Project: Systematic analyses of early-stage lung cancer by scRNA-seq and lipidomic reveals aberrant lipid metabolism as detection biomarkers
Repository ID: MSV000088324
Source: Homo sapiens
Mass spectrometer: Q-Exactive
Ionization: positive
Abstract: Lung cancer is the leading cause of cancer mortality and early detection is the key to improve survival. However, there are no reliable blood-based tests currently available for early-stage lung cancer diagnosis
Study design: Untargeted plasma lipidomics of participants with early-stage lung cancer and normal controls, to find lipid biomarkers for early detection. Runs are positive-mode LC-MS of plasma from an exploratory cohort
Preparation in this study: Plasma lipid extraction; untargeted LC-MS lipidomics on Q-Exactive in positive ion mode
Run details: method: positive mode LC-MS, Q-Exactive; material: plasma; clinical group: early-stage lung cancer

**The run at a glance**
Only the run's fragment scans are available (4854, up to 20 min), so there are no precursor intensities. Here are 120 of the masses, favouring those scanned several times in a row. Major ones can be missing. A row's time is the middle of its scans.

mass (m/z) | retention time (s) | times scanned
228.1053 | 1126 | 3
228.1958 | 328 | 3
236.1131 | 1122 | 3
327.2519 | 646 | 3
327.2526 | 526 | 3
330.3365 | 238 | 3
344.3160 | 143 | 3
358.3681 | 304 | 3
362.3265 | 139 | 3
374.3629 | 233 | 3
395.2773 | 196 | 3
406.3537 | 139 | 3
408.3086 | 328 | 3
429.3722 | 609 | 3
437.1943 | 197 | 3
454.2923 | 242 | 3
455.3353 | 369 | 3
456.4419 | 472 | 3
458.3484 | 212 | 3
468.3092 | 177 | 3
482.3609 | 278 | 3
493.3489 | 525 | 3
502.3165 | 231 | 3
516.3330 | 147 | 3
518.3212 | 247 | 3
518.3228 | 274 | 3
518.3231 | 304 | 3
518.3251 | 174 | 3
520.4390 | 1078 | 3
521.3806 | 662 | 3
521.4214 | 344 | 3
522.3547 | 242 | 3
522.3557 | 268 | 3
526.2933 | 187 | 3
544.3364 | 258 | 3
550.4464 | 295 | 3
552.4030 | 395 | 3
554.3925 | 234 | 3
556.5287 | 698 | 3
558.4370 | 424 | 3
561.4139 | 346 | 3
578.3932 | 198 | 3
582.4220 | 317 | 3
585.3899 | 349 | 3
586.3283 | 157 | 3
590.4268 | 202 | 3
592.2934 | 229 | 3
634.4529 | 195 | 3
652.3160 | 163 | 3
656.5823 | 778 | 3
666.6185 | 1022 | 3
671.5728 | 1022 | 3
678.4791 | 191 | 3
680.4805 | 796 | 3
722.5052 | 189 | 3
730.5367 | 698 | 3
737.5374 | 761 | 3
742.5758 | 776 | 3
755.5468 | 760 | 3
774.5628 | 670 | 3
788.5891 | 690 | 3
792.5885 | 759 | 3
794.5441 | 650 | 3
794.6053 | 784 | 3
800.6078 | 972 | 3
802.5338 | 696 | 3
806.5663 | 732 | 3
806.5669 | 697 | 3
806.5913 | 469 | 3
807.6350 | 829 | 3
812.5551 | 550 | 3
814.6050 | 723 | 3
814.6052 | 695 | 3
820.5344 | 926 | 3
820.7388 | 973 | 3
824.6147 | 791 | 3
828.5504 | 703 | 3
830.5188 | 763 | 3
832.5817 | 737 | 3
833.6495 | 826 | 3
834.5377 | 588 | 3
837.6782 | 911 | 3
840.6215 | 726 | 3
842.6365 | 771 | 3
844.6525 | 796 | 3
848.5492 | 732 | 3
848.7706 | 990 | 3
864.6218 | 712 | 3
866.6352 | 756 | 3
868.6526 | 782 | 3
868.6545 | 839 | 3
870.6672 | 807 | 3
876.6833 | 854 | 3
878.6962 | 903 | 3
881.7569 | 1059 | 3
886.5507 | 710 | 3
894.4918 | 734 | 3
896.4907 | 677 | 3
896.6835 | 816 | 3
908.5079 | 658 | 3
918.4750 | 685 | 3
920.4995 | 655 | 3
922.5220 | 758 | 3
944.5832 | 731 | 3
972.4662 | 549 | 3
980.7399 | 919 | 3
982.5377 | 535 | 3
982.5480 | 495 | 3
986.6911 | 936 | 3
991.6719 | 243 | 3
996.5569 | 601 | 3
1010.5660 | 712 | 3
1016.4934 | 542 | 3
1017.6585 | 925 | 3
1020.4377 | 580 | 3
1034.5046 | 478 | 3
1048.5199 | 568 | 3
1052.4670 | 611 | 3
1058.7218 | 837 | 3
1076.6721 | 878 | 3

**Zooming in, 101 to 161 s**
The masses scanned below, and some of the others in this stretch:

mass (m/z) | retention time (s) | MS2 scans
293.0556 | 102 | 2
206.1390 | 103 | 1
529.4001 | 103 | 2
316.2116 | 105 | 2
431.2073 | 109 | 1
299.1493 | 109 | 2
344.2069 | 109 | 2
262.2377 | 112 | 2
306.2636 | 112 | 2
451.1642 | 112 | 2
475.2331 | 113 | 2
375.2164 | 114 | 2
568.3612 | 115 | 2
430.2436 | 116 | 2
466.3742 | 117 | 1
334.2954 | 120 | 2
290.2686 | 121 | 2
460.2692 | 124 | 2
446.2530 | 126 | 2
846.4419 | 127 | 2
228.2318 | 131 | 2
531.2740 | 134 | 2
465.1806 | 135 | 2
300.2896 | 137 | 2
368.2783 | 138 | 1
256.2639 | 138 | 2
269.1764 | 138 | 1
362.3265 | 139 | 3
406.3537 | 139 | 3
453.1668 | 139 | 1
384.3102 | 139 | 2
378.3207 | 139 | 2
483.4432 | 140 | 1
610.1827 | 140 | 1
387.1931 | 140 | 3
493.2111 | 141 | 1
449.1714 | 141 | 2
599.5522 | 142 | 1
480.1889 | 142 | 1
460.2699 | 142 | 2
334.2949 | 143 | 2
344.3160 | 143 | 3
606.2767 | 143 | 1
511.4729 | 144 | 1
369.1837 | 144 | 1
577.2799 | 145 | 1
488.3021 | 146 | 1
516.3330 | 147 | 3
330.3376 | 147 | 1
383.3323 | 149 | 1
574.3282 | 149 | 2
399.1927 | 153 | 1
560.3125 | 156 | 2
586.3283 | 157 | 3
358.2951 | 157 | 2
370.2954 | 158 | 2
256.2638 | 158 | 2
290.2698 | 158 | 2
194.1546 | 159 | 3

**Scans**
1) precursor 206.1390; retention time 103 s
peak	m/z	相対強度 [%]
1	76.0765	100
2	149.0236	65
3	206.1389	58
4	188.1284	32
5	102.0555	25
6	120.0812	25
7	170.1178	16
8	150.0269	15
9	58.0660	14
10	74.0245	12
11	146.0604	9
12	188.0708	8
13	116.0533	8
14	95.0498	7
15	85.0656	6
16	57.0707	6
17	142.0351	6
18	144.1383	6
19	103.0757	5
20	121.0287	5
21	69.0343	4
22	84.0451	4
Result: [M+H]+ of C9H19NO4; best candidate, uncertain: Dexpanthenol, CC(C)(CO)C(O)C(=O)NCCCO. Estimated probability 0.56. Class: Fatty Acyls.
Assigned peaks: 206.1389: C9H20NO4+ precursor; 188.1284: C9H18NO3+; 170.1178: C9H16NO2+; 144.1383: C8H18NO+; 120.0812: C8H10N+; 103.0757: C5H11O2+; 102.0555: C4H8NO2+; 95.0498: C6H7O+; 85.0656: C5H9O+; 84.0451: C4H6NO+; 76.0765: C3H10NO+; 74.0245: C2H4NO2+; 69.0343: C4H5O+; 58.0660: C3H8N+; 57.0707: C4H9+
Chance of each structure for C9H19NO4 [M+H]+: Dexpanthenol, CC(C)(CO)C(O)C(=O)NCCCO, p=0.56; something else, p=0.44

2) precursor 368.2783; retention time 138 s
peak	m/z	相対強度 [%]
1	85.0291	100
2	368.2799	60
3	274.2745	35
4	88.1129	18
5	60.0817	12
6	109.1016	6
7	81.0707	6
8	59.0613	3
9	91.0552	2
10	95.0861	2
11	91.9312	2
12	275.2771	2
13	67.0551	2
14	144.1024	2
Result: The ion is C21H38NO4+. Estimated probability 0.99. Class: Fatty Acyls.
Assigned peaks: 368.2799: C21H38NO4+ precursor; 109.1016: C8H13+; 88.1129: C5H14N+; 85.0291: C4H5O2+; 81.0707: C6H9+; 60.0817: C3H10N+

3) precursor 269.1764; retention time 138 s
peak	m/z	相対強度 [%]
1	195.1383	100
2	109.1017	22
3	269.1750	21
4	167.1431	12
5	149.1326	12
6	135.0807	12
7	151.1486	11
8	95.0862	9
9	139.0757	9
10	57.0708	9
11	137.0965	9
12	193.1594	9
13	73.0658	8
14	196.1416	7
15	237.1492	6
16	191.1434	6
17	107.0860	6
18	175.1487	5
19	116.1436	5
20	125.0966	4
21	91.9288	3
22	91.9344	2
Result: The ion is C15H25O4+. Estimated probability 0.99.
Assigned peaks: 269.1750: C15H25O4+ precursor; 237.1492: C14H21O3+; 195.1383: C12H19O2+; 193.1594: C13H21O+; 191.1434: C13H19O+; 175.1487: C13H19+; 167.1431: C11H19O+; 151.1486: C11H19+; 149.1326: C11H17+; 139.0757: C8H11O2+; 137.0965: C9H13O+; 135.0807: C9H11O+; 125.0966: C8H13O+; 109.1017: C8H13+; 107.0860: C8H11+; 95.0862: C7H11+; 73.0658: C4H9O+; 57.0708: C4H9+

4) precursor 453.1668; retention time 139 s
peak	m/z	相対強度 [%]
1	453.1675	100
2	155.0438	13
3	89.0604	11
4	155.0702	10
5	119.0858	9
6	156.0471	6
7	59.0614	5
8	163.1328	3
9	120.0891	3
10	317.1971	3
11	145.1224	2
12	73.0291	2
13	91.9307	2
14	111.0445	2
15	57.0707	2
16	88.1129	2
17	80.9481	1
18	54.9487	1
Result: Small ions: 163.1328 C8H19O3+, 119.0858 C9H11+, 89.0604 C4H9O2+, 88.1129 C5H14N+, 73.0291 C3H5O2+, 59.0614 C2H7N2+, 57.0707 C4H9+. Often a marker: 89.0604 (polyethylene glycol unit); isomers are possible. No confident formula. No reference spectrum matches.

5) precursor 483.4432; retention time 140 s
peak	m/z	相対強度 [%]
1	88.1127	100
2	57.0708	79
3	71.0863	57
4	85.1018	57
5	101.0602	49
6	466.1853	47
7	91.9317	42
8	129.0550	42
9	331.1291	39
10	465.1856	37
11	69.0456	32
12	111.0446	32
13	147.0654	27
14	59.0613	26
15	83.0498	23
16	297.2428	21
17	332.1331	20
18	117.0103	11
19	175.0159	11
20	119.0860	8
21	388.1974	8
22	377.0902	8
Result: C30H59O4+; most likely C30H58O4 as [M+H]+. No structure assigned. Estimated probability 0.89. Class: Fatty Acyls.
Assigned peaks: 297.2428: C18H33O3+; 147.0654: C6H11O4+; 129.0550: C6H9O3+; 119.0860: C9H11+; 111.0446: C6H7O2+; 101.0602: C5H9O2+; 85.1018: C6H13+; 83.0498: C5H7O+; 71.0863: C5H11+; 57.0708: C4H9+

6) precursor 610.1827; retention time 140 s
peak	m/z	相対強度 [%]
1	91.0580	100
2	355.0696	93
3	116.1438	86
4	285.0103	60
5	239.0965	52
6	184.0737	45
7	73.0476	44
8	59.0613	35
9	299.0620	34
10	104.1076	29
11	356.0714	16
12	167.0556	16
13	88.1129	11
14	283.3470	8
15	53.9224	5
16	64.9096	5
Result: Reads as siloxane background ion. Estimated probability 0.95.

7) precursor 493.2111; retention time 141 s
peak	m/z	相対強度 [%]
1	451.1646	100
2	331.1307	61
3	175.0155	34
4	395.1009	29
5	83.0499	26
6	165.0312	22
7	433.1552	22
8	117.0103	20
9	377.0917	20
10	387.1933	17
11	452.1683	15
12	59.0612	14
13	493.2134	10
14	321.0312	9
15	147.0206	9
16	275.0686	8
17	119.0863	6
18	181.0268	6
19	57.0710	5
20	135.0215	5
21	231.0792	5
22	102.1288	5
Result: Ion formula probably C22H39O8P2+. Another ion of the same compound would help confirm this. Estimated probability 0.69.
Assigned peaks: 493.2134: C22H39O8P2+ precursor; 451.1646: C19H33O8P2+; 433.1552: C19H31O7P2+; 395.1009: C15H25O8P2+; 377.0917: C15H23O7P2+; 321.0312: C11H15O7P2+; 231.0792: C10H16O4P+; 181.0268: C5H10O5P+; 175.0155: C6H8O4P+; 165.0312: C5H10O4P+; 147.0206: C5H8O3P+; 135.0215: C4H8O3P+; 119.0863: C9H11+; 83.0499: C5H7O+; 57.0710: C4H9+

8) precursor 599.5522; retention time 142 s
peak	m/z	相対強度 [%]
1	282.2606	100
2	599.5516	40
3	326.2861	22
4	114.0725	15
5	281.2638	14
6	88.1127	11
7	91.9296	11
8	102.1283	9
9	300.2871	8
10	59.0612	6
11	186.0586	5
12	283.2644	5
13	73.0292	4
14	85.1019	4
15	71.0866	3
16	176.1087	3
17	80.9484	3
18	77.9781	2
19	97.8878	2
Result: Small ions: 102.1283 C6H16N+, 88.1127 C5H14N+, 59.0612 C2H7N2+. No confident formula. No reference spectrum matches.

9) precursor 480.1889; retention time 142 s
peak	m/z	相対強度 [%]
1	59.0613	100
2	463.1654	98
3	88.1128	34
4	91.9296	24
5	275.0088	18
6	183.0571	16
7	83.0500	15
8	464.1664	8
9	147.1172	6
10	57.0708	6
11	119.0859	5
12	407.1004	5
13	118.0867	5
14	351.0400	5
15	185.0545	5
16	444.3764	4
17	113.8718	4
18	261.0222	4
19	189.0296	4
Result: Ion formula probably C20H36NO8P2+. Estimated probability 0.58.
Assigned peaks: 463.1654: C20H33O8P2+; 351.0400: C12H17O8P2+; 275.0088: C6H13O8P2+; 147.1172: C11H15+; 119.0859: C9H11+; 83.0500: C5H7O+; 57.0708: C4H9+

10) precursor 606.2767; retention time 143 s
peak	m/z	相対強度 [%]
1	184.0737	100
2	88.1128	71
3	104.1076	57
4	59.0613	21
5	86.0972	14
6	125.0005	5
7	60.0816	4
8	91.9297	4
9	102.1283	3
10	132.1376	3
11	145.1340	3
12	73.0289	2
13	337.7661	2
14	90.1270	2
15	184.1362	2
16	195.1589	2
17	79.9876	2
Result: Small ions: 104.1076 C5H14NO+, 88.1128 C5H14N+, 86.0972 C5H12N+, 59.0613 C2H7N2+. Often a marker: 104.1076 (choline); isomers are possible. No confident formula. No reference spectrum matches.

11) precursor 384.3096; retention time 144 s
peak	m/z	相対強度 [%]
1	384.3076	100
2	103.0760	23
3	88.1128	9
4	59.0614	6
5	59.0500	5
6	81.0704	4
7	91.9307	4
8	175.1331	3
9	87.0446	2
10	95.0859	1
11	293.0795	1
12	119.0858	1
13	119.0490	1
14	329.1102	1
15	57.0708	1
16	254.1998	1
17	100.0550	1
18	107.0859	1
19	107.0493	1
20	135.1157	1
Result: C20H43NNaO4+; most likely C20H43NO4 as [M+Na]+. No structure assigned. Estimated probability 0.88. Class: Organonitrogen compounds. Another ion of the same compound would help confirm this.
Assigned peaks: 384.3076: C20H43NNaO4+ precursor; 175.1331: C9H19O3+; 119.0858: C9H11+; 103.0760: C5H11O2+; 95.0859: C7H11+; 88.1128: C5H14N+; 87.0446: C4H7O2+; 81.0704: C6H9+; 59.0500: C3H7O+

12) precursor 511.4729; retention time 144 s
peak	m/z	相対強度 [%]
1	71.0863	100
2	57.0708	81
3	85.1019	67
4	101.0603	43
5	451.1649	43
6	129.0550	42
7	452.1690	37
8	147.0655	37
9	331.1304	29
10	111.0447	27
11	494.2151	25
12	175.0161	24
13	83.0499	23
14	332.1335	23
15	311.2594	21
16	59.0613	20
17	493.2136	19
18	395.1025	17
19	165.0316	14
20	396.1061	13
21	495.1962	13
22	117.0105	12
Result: Ion formula probably C32H63O4+. Estimated probability 0.66. Class: Fatty Acyls.
Assigned peaks: 311.2594: C19H35O3+; 147.0655: C6H11O4+; 129.0550: C6H9O3+; 111.0447: C6H7O2+; 101.0603: C5H9O2+; 85.1019: C6H13+; 83.0499: C5H7O+; 71.0863: C5H11+; 57.0708: C4H9+

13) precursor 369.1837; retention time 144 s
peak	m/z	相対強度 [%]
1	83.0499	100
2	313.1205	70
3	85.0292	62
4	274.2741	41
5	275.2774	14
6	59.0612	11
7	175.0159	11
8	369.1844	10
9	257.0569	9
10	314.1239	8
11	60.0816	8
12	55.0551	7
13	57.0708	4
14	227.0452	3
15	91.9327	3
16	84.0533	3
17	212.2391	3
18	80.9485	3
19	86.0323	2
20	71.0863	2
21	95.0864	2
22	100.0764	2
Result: Ion formula probably C21H25N2O4+. A better scan would help confirm this. Estimated probability 0.63.
Assigned peaks: 369.1844: C21H25N2O4+ precursor; 313.1205: C17H17N2O4+; 257.0569: C13H9N2O4+; 85.0292: C4H5O2+; 83.0499: C5H7O+; 60.0816: C3H10N+; 59.0612: C2H7N2+; 55.0551: C4H7+

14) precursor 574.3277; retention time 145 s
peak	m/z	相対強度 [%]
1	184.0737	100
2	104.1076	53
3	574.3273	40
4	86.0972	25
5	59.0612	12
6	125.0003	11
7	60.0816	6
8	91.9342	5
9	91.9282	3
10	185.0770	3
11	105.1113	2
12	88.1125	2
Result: Ion formula probably C26H54ClNO8P+. A better scan would help confirm this. Estimated probability 0.87.
Assigned peaks: 574.3273: C26H54ClNO8P+ precursor; 104.1076: C5H14NO+; 86.0972: C5H12N+; 60.0816: C3H10N+
Chance of each structure for C26H54ClNO8P [M]+: CCCCCCCCC(O)C(Cl)CCCCCCCC(=O)OC(CO)CO[P+]([O-])(O)OCC[N+](C)(C)C, p=0.12; something else, p=0.88

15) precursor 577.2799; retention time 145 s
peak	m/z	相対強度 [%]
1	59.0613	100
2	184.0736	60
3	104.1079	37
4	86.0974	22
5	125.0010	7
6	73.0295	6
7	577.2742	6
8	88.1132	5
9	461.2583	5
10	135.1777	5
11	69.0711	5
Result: Small ions: 104.1079 C5H14NO+, 86.0974 C5H12N+, 73.0295 C3H5O2+, 59.0613 C2H7N2+. Often a marker: 104.1079 (choline); isomers are possible. No confident formula. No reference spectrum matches.

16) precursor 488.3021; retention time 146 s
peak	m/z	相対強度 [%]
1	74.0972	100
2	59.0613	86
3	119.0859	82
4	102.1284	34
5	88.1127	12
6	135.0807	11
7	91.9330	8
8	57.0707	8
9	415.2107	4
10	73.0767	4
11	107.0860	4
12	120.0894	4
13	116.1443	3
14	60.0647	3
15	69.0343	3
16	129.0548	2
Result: Small ions: 119.0859 C9H11+, 102.1284 C6H16N+, 88.1127 C5H14N+, 74.0972 C4H12N+, 59.0613 C2H7N2+, 57.0707 C4H9+. No confident formula. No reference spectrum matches.

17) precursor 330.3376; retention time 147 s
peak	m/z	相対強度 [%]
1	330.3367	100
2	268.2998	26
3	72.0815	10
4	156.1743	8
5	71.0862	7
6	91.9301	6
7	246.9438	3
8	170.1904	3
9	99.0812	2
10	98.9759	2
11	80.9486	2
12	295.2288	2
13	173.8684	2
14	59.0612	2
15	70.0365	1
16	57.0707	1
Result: The ion is C20H44NO2+. Estimated probability 0.96.
Assigned peaks: 330.3367: C20H44NO2+ precursor; 268.2998: C18H38N+; 170.1904: C11H24N+; 156.1743: C10H22N+; 99.0812: C6H11O+; 72.0815: C4H10N+; 71.0862: C5H11+; 57.0707: C4H9+

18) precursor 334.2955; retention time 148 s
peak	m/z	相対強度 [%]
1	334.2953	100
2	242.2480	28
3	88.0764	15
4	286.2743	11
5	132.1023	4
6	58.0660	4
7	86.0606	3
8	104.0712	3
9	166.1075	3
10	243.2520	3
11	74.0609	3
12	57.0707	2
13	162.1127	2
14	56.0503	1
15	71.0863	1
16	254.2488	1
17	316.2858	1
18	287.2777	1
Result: C18H40NO4+; most likely C18H39NO4 as [M+H]+. No structure assigned. Estimated probability 0.94. Class: Organonitrogen compounds.
Assigned peaks: 334.2953: C18H40NO4+ precursor; 316.2858: C18H38NO3+; 286.2743: C17H36NO2+; 254.2488: C16H32NO+; 242.2480: C15H32NO+; 166.1075: C6H16NO4+; 162.1127: C7H16NO3+; 132.1023: C6H14NO2+; 104.0712: C4H10NO2+; 88.0764: C4H10NO+; 86.0606: C4H8NO+; 74.0609: C3H8NO+; 71.0863: C5H11+; 58.0660: C3H8N+; 57.0707: C4H9+; 56.0503: C3H6N+
Chance of each structure for C18H39NO4 [M+H]+: CCCCCCCCCCCC[N+]([O-])(CCO)CCOCCO (in silico), p=0.12; 3-[2,3-dihydroxypropyl(dodecyl)amino]propane-1,2-diol, CCCCCCCCCCCCN(CC(O)CO)CC(O)CO, p=0.11; something else, p=0.77

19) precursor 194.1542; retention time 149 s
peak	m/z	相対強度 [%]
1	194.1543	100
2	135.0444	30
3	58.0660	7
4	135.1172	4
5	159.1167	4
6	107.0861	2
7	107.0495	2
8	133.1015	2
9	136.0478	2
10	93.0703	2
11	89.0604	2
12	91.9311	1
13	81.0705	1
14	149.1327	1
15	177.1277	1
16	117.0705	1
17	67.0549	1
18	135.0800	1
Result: C12H20NO+; most likely C12H19NO as [M+H]+. No structure assigned.

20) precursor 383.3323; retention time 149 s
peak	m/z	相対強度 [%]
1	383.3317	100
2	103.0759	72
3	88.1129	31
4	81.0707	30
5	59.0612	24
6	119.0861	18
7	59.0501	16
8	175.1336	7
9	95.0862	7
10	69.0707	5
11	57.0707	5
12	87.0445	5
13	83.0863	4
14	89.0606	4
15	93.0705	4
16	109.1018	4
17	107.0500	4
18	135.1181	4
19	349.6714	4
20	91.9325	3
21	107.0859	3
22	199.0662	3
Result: Small ions: 135.1181 C10H15+, 119.0861 C9H11+, 109.1018 C8H13+, 95.0862 C7H11+, 93.0705 C7H9+, 89.0606 C4H9O2+, 88.1129 C5H14N+, 87.0445 C4H7O2+, 83.0863 C6H11+, 81.0707 C6H9+, 69.0707 C5H9+, 59.0612 C2H7N2+, 59.0501 C3H7O+, 57.0707 C4H9+. No confident formula. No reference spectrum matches.

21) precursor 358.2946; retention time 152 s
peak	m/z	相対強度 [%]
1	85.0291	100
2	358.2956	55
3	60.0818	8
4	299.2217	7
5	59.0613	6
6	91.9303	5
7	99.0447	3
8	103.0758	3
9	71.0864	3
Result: CAR 13:0, C20H39NO4, [M+H]+; acylcarnitine by its class-specific fragments.
Assigned peaks: 358.2956: C20H40NO4+ precursor; 299.2217: C17H31O4+; 85.0291: C4H5O2+; 60.0818: C3H10N+

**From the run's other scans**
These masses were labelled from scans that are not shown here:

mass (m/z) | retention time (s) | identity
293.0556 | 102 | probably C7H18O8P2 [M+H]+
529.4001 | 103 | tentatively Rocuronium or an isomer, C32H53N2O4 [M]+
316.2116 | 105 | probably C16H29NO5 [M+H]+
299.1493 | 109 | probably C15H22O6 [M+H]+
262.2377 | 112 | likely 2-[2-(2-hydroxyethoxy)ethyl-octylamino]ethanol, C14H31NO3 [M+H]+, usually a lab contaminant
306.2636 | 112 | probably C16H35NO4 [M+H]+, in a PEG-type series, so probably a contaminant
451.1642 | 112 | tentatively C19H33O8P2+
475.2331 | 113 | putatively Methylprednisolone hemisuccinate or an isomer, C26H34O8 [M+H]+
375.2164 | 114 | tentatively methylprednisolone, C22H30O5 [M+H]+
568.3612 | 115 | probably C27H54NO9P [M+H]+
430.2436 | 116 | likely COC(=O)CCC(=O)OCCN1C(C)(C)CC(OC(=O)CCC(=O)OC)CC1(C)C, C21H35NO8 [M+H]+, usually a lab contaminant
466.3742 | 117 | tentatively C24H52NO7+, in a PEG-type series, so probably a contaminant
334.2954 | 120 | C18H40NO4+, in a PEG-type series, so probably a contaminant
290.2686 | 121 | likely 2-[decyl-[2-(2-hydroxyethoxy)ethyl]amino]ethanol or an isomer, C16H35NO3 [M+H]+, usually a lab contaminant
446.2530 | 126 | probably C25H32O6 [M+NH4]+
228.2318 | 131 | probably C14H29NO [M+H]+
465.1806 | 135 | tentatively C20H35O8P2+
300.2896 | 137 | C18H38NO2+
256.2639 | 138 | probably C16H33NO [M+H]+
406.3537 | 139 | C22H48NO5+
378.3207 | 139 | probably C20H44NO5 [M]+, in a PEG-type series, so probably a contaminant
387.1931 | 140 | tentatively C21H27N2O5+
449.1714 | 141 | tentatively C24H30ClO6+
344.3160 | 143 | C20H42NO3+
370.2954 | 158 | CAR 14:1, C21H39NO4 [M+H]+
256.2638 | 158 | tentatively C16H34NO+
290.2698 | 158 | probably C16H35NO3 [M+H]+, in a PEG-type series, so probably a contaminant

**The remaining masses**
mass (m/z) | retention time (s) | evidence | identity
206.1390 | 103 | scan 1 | tentatively Dexpanthenol, C9H19NO4 [M+H]+
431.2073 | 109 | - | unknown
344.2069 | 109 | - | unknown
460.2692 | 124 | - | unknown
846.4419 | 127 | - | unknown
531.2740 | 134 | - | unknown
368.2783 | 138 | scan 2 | C21H38NO4+
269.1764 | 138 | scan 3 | C15H25O4+
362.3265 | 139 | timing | probably [M+H]+ of the molecule that gives 384.3102 (C20H43NO4)
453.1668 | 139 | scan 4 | unknown
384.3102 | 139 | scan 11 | probably C20H43NO4 [M+Na]+
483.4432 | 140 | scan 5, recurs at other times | probably C30H58O4 [M+H]+ (perhaps background, or a peak's tail)
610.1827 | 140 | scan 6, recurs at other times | probably a siloxane background ion (perhaps background, or a peak's tail)
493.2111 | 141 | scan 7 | tentatively C22H39O8P2+
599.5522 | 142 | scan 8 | unknown
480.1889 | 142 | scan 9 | tentatively C20H36NO8P2+
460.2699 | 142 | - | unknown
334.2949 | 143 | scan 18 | probably C18H39NO4 [M+H]+, in a PEG-type series, so probably a contaminant
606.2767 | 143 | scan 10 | unknown
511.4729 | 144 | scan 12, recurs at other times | tentatively C32H63O4+ (perhaps background, or a peak's tail)
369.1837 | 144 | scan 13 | tentatively C21H25N2O4+
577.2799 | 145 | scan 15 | unknown
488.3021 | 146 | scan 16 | unknown
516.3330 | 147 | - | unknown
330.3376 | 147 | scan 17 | C20H44NO2+
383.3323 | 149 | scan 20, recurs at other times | unknown (perhaps background, or a peak's tail)
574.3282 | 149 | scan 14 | tentatively C26H54ClNO8P+
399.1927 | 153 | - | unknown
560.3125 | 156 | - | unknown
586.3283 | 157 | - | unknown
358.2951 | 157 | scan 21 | CAR 13:0, C20H39NO4 [M+H]+
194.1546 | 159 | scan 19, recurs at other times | probably C12H19NO [M+H]+ (perhaps background, or a peak's tail)

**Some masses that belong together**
- At 139 s, 2 masses probably come from one molecule, C20H43NO4: 384.3102 [M+Na]+ and 362.3265 [M+H]+.